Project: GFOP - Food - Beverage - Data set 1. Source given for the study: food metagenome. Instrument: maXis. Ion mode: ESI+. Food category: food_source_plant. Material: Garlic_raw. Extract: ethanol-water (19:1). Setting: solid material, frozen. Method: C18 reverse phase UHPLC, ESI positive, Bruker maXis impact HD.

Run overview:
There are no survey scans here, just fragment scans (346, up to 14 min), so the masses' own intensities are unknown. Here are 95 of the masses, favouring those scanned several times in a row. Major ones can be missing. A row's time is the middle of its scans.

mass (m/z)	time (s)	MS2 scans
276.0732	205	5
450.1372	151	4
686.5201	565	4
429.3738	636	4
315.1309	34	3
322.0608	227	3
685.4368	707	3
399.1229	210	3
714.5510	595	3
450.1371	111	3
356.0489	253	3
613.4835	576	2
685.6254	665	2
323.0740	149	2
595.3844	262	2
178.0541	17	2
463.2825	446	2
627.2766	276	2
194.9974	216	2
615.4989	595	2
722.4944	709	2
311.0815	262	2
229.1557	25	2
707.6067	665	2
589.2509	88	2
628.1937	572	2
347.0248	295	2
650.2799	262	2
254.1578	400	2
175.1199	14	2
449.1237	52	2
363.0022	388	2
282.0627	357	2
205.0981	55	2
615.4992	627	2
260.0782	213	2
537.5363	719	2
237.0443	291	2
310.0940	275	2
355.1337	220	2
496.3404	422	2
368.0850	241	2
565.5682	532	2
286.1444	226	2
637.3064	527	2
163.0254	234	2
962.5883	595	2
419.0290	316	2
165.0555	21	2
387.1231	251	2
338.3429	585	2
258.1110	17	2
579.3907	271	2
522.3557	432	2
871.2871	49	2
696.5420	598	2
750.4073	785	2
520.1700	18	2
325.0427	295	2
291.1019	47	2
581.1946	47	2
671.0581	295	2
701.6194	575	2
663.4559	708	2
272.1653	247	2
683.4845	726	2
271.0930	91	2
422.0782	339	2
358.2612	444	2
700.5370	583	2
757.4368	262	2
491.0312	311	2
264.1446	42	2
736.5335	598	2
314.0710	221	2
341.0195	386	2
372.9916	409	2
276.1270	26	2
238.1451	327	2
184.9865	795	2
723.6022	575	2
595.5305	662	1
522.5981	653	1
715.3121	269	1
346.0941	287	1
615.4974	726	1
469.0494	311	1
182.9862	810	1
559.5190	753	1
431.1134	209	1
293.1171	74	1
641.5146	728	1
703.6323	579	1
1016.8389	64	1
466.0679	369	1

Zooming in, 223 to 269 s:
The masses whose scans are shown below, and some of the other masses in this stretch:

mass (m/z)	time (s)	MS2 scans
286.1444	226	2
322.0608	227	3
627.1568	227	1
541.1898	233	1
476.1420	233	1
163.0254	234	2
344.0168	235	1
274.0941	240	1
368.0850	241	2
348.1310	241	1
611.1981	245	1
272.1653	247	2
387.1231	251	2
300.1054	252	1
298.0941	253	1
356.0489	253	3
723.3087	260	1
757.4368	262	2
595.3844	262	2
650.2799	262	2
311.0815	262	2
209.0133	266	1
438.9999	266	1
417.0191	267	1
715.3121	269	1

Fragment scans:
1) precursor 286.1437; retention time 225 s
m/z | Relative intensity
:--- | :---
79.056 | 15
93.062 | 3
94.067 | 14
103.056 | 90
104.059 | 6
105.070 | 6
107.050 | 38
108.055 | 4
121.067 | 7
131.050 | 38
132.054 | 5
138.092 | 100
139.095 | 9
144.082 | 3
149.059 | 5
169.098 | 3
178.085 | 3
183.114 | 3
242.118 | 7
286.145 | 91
Likely formula C17H19NO3 ([M+H]+, ion C17H20NO3+). Confidence 0.70.
Peak formulas, by exact mass:
- 79.056 = C6H7+
- 94.067 = C6H8N+
- 103.056 = C8H7+
- 105.070 = C8H9+
- 107.050 = C7H7O+
- 131.050 = C9H7O+
- 138.092 = C8H12NO+
- 242.118 = C15H16NO2+
- 286.145 = C17H20NO3+ (precursor)

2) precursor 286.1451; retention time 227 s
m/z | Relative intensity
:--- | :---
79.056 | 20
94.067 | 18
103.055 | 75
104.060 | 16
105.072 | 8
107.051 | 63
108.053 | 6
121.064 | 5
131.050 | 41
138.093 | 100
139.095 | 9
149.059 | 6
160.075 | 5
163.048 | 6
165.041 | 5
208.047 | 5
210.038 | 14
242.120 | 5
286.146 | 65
Likely formula C17H19NO3 ([M+H]+, ion C17H20NO3+). A better scan would help confirm this. Confidence 0.82.
Peak formulas, by exact mass:
- 103.055 = C8H7+
- 107.051 = C7H7O+
- 131.050 = C9H7O+
- 138.093 = C8H12NO+
- 242.120 = C15H16NO2+
- 286.146 = C17H20NO3+ (precursor)

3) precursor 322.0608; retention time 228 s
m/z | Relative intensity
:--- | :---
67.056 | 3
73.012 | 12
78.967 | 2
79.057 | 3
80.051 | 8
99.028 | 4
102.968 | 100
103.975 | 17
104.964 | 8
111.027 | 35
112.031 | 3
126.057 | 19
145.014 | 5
Fragments with one fitting formula: 126.057 C6H8NO2+, 80.051 C5H6N+.

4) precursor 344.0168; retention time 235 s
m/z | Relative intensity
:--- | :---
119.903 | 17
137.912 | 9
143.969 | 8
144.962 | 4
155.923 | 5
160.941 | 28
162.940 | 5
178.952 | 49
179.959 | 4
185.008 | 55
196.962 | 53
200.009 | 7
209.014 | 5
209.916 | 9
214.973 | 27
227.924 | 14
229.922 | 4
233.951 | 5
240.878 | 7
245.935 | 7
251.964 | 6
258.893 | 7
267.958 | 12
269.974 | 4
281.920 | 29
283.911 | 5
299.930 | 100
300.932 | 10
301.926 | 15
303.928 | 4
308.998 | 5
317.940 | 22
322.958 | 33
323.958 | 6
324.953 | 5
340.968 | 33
Reads as inorganic or metal-containing ion. Confidence 0.80.

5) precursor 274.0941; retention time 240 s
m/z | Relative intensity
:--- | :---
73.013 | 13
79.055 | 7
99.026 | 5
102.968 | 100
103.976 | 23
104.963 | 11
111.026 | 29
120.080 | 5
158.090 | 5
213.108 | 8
Ranked ion formulas (unconfirmed): C12H20NO2S2+ 0.62. The first would be C12H19NO2S2 as [M+H]+. If C12H20NO2S2+: fragments: 111.026 C6H7S+, 102.968 C3H3S2+, 99.026 C5H7S+, 79.055 C6H7+.

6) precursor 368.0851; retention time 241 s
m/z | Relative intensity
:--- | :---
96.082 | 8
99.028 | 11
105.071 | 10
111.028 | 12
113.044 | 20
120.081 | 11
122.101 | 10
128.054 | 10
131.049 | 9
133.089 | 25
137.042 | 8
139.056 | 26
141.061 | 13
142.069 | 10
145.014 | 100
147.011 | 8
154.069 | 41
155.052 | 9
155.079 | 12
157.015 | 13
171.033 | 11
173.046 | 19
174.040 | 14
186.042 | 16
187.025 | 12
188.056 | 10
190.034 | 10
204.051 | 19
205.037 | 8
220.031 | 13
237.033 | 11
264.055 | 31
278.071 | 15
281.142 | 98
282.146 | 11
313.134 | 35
Fragments with one fitting formula: 120.081 C8H10N+, 105.071 C8H9+, 96.082 C6H10N+.

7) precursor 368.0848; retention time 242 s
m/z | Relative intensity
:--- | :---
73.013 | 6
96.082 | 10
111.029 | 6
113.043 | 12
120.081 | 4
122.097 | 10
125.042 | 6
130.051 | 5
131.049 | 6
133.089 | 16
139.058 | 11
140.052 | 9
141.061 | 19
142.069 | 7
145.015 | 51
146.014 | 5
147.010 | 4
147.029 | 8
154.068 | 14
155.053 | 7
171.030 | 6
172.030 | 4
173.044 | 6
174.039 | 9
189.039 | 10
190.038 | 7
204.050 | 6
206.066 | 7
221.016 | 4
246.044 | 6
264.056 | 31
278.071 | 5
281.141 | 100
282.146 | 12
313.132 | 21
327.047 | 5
Fragments with one fitting formula: 122.097 C8H12N+, 96.082 C6H10N+.

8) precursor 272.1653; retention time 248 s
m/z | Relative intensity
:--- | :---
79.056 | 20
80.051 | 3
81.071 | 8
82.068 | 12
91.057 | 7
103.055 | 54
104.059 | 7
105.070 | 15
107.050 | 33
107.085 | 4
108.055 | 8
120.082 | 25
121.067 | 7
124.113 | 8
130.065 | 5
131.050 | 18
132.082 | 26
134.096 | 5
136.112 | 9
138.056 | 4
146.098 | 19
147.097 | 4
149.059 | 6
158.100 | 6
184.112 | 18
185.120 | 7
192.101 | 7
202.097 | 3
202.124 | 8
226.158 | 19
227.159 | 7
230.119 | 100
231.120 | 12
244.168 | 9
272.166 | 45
The ion is C17H22NO2+. Confidence 0.99.
Peak formulas, by exact mass:
- 79.056 = C6H7+
- 81.071 = C6H9+
- 103.055 = C8H7+
- 105.070 = C8H9+
- 107.050 = C7H7O+
- 120.082 = C8H10N+
- 121.067 = C8H9O+
- 124.113 = C8H14N+
- 130.065 = C9H8N+
- 131.050 = C9H7O+
- 132.082 = C9H10N+
- 136.112 = C9H14N+
- 146.098 = C10H12N+
- 202.124 = C13H16NO+
- 230.119 = C14H16NO2+
- 272.166 = C17H22NO2+ (precursor)

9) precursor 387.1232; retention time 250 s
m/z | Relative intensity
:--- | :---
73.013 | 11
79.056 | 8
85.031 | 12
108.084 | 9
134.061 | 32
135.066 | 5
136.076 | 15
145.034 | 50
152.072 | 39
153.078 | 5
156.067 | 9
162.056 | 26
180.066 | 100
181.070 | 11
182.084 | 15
Fragments with one fitting formula: 156.067 C7H10NO3+, 152.072 C8H10NO2+, 79.056 C6H7+. Ranked ion formulas (unconfirmed): C16H23N2O7S+ 0.26.

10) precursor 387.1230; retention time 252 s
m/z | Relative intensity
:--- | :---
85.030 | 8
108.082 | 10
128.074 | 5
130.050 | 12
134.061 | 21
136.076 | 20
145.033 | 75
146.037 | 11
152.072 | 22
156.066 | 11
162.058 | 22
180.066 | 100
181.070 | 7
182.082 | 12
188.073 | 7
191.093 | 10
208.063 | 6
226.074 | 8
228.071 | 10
Fragments with one fitting formula: 152.072 C8H10NO2+, 108.082 C7H10N+, 85.030 C4H5O2+.

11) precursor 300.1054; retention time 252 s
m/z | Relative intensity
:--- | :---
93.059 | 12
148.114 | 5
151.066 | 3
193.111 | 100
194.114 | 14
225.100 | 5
Ranked ion formulas (unconfirmed): C17H18NO2S+ 0.56. The first would be C17H17NO2S as [M+H]+.

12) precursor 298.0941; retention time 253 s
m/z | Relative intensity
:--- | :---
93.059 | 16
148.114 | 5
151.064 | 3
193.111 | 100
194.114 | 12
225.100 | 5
Ranked ion formulas (unconfirmed): C13H16NO7+ 0.67. The first would be C13H15NO7 as [M+H]+.

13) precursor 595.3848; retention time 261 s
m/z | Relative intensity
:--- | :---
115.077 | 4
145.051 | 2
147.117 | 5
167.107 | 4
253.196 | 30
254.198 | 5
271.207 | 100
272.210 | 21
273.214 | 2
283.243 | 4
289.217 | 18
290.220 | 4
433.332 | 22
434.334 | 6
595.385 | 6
Likely formula C33H54O9 ([M+H]+, ion C33H55O9+). Confidence 0.88. Likely class: Steroids and steroid derivatives.
Peak formulas, by exact mass:
- 115.077 = C6H11O2+
- 147.117 = C11H15+
- 253.196 = C19H25+
- 271.207 = C19H27O+
- 289.217 = C19H29O2+
- 433.332 = C27H45O4+
- 595.385 = C33H55O9+ (precursor)

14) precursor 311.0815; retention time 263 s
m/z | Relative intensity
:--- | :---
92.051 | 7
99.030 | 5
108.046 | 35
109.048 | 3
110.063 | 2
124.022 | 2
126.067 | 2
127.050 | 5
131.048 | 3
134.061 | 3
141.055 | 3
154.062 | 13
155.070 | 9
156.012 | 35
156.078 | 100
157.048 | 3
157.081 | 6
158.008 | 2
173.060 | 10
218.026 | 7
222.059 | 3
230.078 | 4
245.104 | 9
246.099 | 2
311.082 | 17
[M+H]+ of C12H14N4O4S, probably Sulfadimethoxine, COc1cc(NS(=O)(=O)c2ccc(N)cc2)nc(OC)n1. Confidence 0.78. Likely class: Benzene and substituted derivatives.
Peak formulas, by exact mass:
- 92.051 = C6H6N+ from *c1ccc(N)cc1
- 108.046 = C6H6NO+
- 127.050 = C5H7N2O2+
- 154.062 = C6H8N3O2+ from *Nc1cc(OC)nc(OC)n1
- 156.012 = C6H6NO2S+ from *S(=O)(=O)c1ccc(N)cc1
- 156.078 = C6H10N3O2+ from *Nc1cc(OC)nc(OC)n1
- 218.026 = C6H8N3O4S+ from *S(=O)(=O)Nc1cc(OC)nc(OC)n1
- 245.104 = C12H13N4O2+
- 311.082 = C12H15N4O4S+ (precursor)
Candidates for C12H14N4O4S [M+H]+, with the chance of each:
- Sulfadimethoxine, COc1cc(NS(=O)(=O)c2ccc(N)cc2)nc(OC)n1 (78%)
- sulphamoprine, COc1cc(OC)nc(NS(=O)(=O)c2ccc(N)cc2)n1 (9%)
- Sulfadoxine, COc1ncnc(NS(=O)(=O)c2ccc(N)cc2)c1OC (5%)
- none of these (8%)

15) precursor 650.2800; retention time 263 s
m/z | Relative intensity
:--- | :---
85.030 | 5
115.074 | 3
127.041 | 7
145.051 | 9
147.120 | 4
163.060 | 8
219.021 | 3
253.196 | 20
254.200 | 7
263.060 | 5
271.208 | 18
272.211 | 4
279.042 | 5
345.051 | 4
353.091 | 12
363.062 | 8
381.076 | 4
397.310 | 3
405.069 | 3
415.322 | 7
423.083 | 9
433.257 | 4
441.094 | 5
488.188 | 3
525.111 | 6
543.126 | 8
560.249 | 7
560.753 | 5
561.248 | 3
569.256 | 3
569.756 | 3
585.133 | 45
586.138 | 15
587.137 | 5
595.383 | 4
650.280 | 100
Fragments with one fitting formula: 85.030 C4H5O2+.

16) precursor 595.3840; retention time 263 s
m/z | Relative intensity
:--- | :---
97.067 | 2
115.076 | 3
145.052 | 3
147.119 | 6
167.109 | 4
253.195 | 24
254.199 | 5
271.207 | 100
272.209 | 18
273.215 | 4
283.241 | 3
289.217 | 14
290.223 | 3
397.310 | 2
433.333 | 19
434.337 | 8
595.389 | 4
Likely formula C33H54O9 ([M+H]+, ion C33H55O9+). Confidence 0.88. Likely class: Steroids and steroid derivatives.
Peak formulas, by exact mass:
- 167.109 = C10H15O2+
- 253.195 = C19H25+
- 271.207 = C19H27O+
- 289.217 = C19H29O2+
- 433.333 = C27H45O4+
- 595.389 = C33H55O9+ (precursor)

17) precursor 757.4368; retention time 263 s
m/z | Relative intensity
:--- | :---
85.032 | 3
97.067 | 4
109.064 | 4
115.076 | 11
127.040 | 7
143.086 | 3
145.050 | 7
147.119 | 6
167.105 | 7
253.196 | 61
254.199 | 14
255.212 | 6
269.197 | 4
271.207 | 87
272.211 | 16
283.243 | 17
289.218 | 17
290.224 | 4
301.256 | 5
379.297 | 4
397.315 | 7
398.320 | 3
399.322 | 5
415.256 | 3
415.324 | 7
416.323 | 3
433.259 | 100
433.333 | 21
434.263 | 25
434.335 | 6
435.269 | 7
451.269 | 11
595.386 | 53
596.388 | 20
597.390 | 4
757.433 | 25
Likely formula C39H64O14 ([M+H]+, ion C39H65O14+). Confidence 0.88. Likely class: Steroids and steroid derivatives.
Peak formulas, by exact mass:
- 115.076 = C6H11O2+
- 127.040 = C6H7O3+
- 145.050 = C6H9O4+
- 147.119 = C11H15+
- 253.196 = C19H25+
- 255.212 = C19H27+
- 271.207 = C19H27O+
- 283.243 = C21H31+
- 289.218 = C19H29O2+
- 301.256 = C21H33O+
- 397.315 = C27H41O2+
- 415.324 = C27H43O3+
- 433.259 = C25H37O6+
- 433.333 = C27H45O4+
- 451.269 = C25H39O7+
- 595.386 = C33H55O9+
- 757.433 = C39H65O14+ (precursor)

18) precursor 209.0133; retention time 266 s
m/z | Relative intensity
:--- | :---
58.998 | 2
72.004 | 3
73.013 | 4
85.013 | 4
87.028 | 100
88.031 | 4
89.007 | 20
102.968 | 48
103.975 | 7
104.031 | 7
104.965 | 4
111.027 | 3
Best ion formula, uncertain: C7H13OS3+. Confidence 0.67.
Peak formulas, by exact mass:
- 87.028 = C4H7S+
- 89.007 = C3H5OS+
- 102.968 = C3H3S2+
Candidates for C7H12OS3 [M+H]+, with the chance of each:
- 1-methylsulfinyl-3-(prop-2-enyldisulfanyl)prop-1-ene, C=CCSSCC=C[S+](C)[O-] (48%)
- none of these (52%)

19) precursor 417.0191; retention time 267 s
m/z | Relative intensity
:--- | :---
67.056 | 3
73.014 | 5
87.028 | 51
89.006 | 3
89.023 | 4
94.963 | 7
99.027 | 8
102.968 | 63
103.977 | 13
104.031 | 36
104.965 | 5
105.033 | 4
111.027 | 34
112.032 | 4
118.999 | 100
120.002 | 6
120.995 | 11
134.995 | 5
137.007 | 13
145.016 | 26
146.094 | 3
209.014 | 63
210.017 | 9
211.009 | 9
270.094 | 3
Possibly a dimer of the ion at 209.014. Ranked ion formulas (unconfirmed): C13H13N4O8S2+ 0.28.

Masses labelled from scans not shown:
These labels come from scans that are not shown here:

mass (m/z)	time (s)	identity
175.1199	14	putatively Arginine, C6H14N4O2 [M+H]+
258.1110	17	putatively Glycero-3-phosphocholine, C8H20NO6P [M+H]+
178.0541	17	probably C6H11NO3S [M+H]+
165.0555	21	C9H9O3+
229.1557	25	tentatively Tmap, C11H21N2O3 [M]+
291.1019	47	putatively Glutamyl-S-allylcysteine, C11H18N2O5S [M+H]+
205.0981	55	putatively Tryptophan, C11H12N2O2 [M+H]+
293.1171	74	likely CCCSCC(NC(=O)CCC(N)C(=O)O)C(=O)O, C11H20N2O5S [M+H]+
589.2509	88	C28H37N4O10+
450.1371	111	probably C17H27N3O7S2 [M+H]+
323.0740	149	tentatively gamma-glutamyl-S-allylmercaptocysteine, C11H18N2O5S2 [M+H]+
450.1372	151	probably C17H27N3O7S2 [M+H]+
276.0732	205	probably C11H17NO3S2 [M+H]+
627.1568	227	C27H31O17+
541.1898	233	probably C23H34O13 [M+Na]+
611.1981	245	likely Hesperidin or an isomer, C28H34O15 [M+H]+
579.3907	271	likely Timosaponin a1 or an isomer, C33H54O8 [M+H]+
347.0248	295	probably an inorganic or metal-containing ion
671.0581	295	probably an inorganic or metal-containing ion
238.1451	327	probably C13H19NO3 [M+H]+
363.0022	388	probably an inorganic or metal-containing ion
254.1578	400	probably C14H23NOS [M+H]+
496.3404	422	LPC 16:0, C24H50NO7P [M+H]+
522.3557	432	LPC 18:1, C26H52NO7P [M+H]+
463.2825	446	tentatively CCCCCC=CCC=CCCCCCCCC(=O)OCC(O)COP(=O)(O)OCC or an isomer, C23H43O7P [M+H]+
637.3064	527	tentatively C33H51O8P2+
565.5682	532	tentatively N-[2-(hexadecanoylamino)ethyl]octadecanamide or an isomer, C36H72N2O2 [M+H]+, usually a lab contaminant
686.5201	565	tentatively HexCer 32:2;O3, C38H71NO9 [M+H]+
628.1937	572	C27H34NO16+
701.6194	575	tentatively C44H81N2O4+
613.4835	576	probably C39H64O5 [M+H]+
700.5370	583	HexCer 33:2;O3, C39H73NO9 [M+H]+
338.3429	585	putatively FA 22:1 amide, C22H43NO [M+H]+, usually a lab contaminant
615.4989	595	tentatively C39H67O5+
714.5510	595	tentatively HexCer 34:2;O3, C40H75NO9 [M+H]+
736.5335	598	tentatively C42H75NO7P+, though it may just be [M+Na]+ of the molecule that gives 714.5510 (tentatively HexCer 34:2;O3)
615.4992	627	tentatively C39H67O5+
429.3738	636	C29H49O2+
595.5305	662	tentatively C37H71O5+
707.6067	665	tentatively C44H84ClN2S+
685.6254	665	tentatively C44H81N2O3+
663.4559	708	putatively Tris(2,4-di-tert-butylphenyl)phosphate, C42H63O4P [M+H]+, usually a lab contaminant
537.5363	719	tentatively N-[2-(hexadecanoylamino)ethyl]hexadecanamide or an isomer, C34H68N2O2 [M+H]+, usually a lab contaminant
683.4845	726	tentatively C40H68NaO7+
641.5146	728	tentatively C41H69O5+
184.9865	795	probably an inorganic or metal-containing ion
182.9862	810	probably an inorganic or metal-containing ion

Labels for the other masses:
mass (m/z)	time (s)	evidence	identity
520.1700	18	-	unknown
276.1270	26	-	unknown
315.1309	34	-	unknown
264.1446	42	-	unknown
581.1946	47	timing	probably [2M+H]+ of the molecule that gives 291.1019 (putatively Glutamyl-S-allylcysteine)
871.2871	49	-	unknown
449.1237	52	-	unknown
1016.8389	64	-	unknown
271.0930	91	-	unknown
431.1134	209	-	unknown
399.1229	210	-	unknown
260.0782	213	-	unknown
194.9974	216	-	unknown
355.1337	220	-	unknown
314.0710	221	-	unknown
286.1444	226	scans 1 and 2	probably C17H19NO3 [M+H]+
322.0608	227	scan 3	unknown
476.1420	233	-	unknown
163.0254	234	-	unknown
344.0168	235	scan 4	probably an inorganic or metal-containing ion
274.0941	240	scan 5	unknown
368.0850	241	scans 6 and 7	unknown
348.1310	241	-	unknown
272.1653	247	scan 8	C17H22NO2+
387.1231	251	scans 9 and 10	unknown
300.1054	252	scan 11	unknown
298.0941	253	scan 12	unknown
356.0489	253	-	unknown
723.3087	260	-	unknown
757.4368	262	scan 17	probably C39H64O14 [M+H]+
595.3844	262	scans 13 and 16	probably C33H54O9 [M+H]+
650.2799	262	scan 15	unknown
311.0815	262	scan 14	likely Sulfadimethoxine, C12H14N4O4S [M+H]+, often an added standard
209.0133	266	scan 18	tentatively C7H13OS3+
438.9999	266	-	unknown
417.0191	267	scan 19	unknown
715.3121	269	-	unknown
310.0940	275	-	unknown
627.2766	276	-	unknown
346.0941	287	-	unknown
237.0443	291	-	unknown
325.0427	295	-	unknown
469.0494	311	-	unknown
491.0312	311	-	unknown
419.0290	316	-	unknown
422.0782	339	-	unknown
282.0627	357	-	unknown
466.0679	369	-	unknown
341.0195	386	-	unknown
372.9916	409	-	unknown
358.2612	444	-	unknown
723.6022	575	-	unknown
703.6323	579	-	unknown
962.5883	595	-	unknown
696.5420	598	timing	probably [M+H-H2O]+ of the molecule that gives 714.5510 (tentatively HexCer 34:2;O3)
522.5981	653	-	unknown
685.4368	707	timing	probably [M+Na]+ of the molecule that gives 663.4559 (putatively Tris(2,4-di-tert-butylphenyl)phosphate), usually a lab contaminant
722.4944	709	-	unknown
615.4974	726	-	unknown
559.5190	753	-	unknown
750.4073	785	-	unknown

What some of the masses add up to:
- At 47 s, 2 masses probably come from one molecule, putatively Glutamyl-S-allylcysteine (C11H18N2O5S): 291.1019 [M+H]+ and 581.1946 [2M+H]+.
- At 595 s, 2 masses probably come from one molecule, tentatively HexCer 34:2;O3 (C40H75NO9): 714.5510 [M+H]+ and 696.5420 [M+H-H2O]+.
- At 708 s, 2 masses probably come from one molecule, putatively Tris(2,4-di-tert-butylphenyl)phosphate (C42H63O4P), usually a lab contaminant: 663.4559 [M+H]+ and 685.4368 [M+Na]+.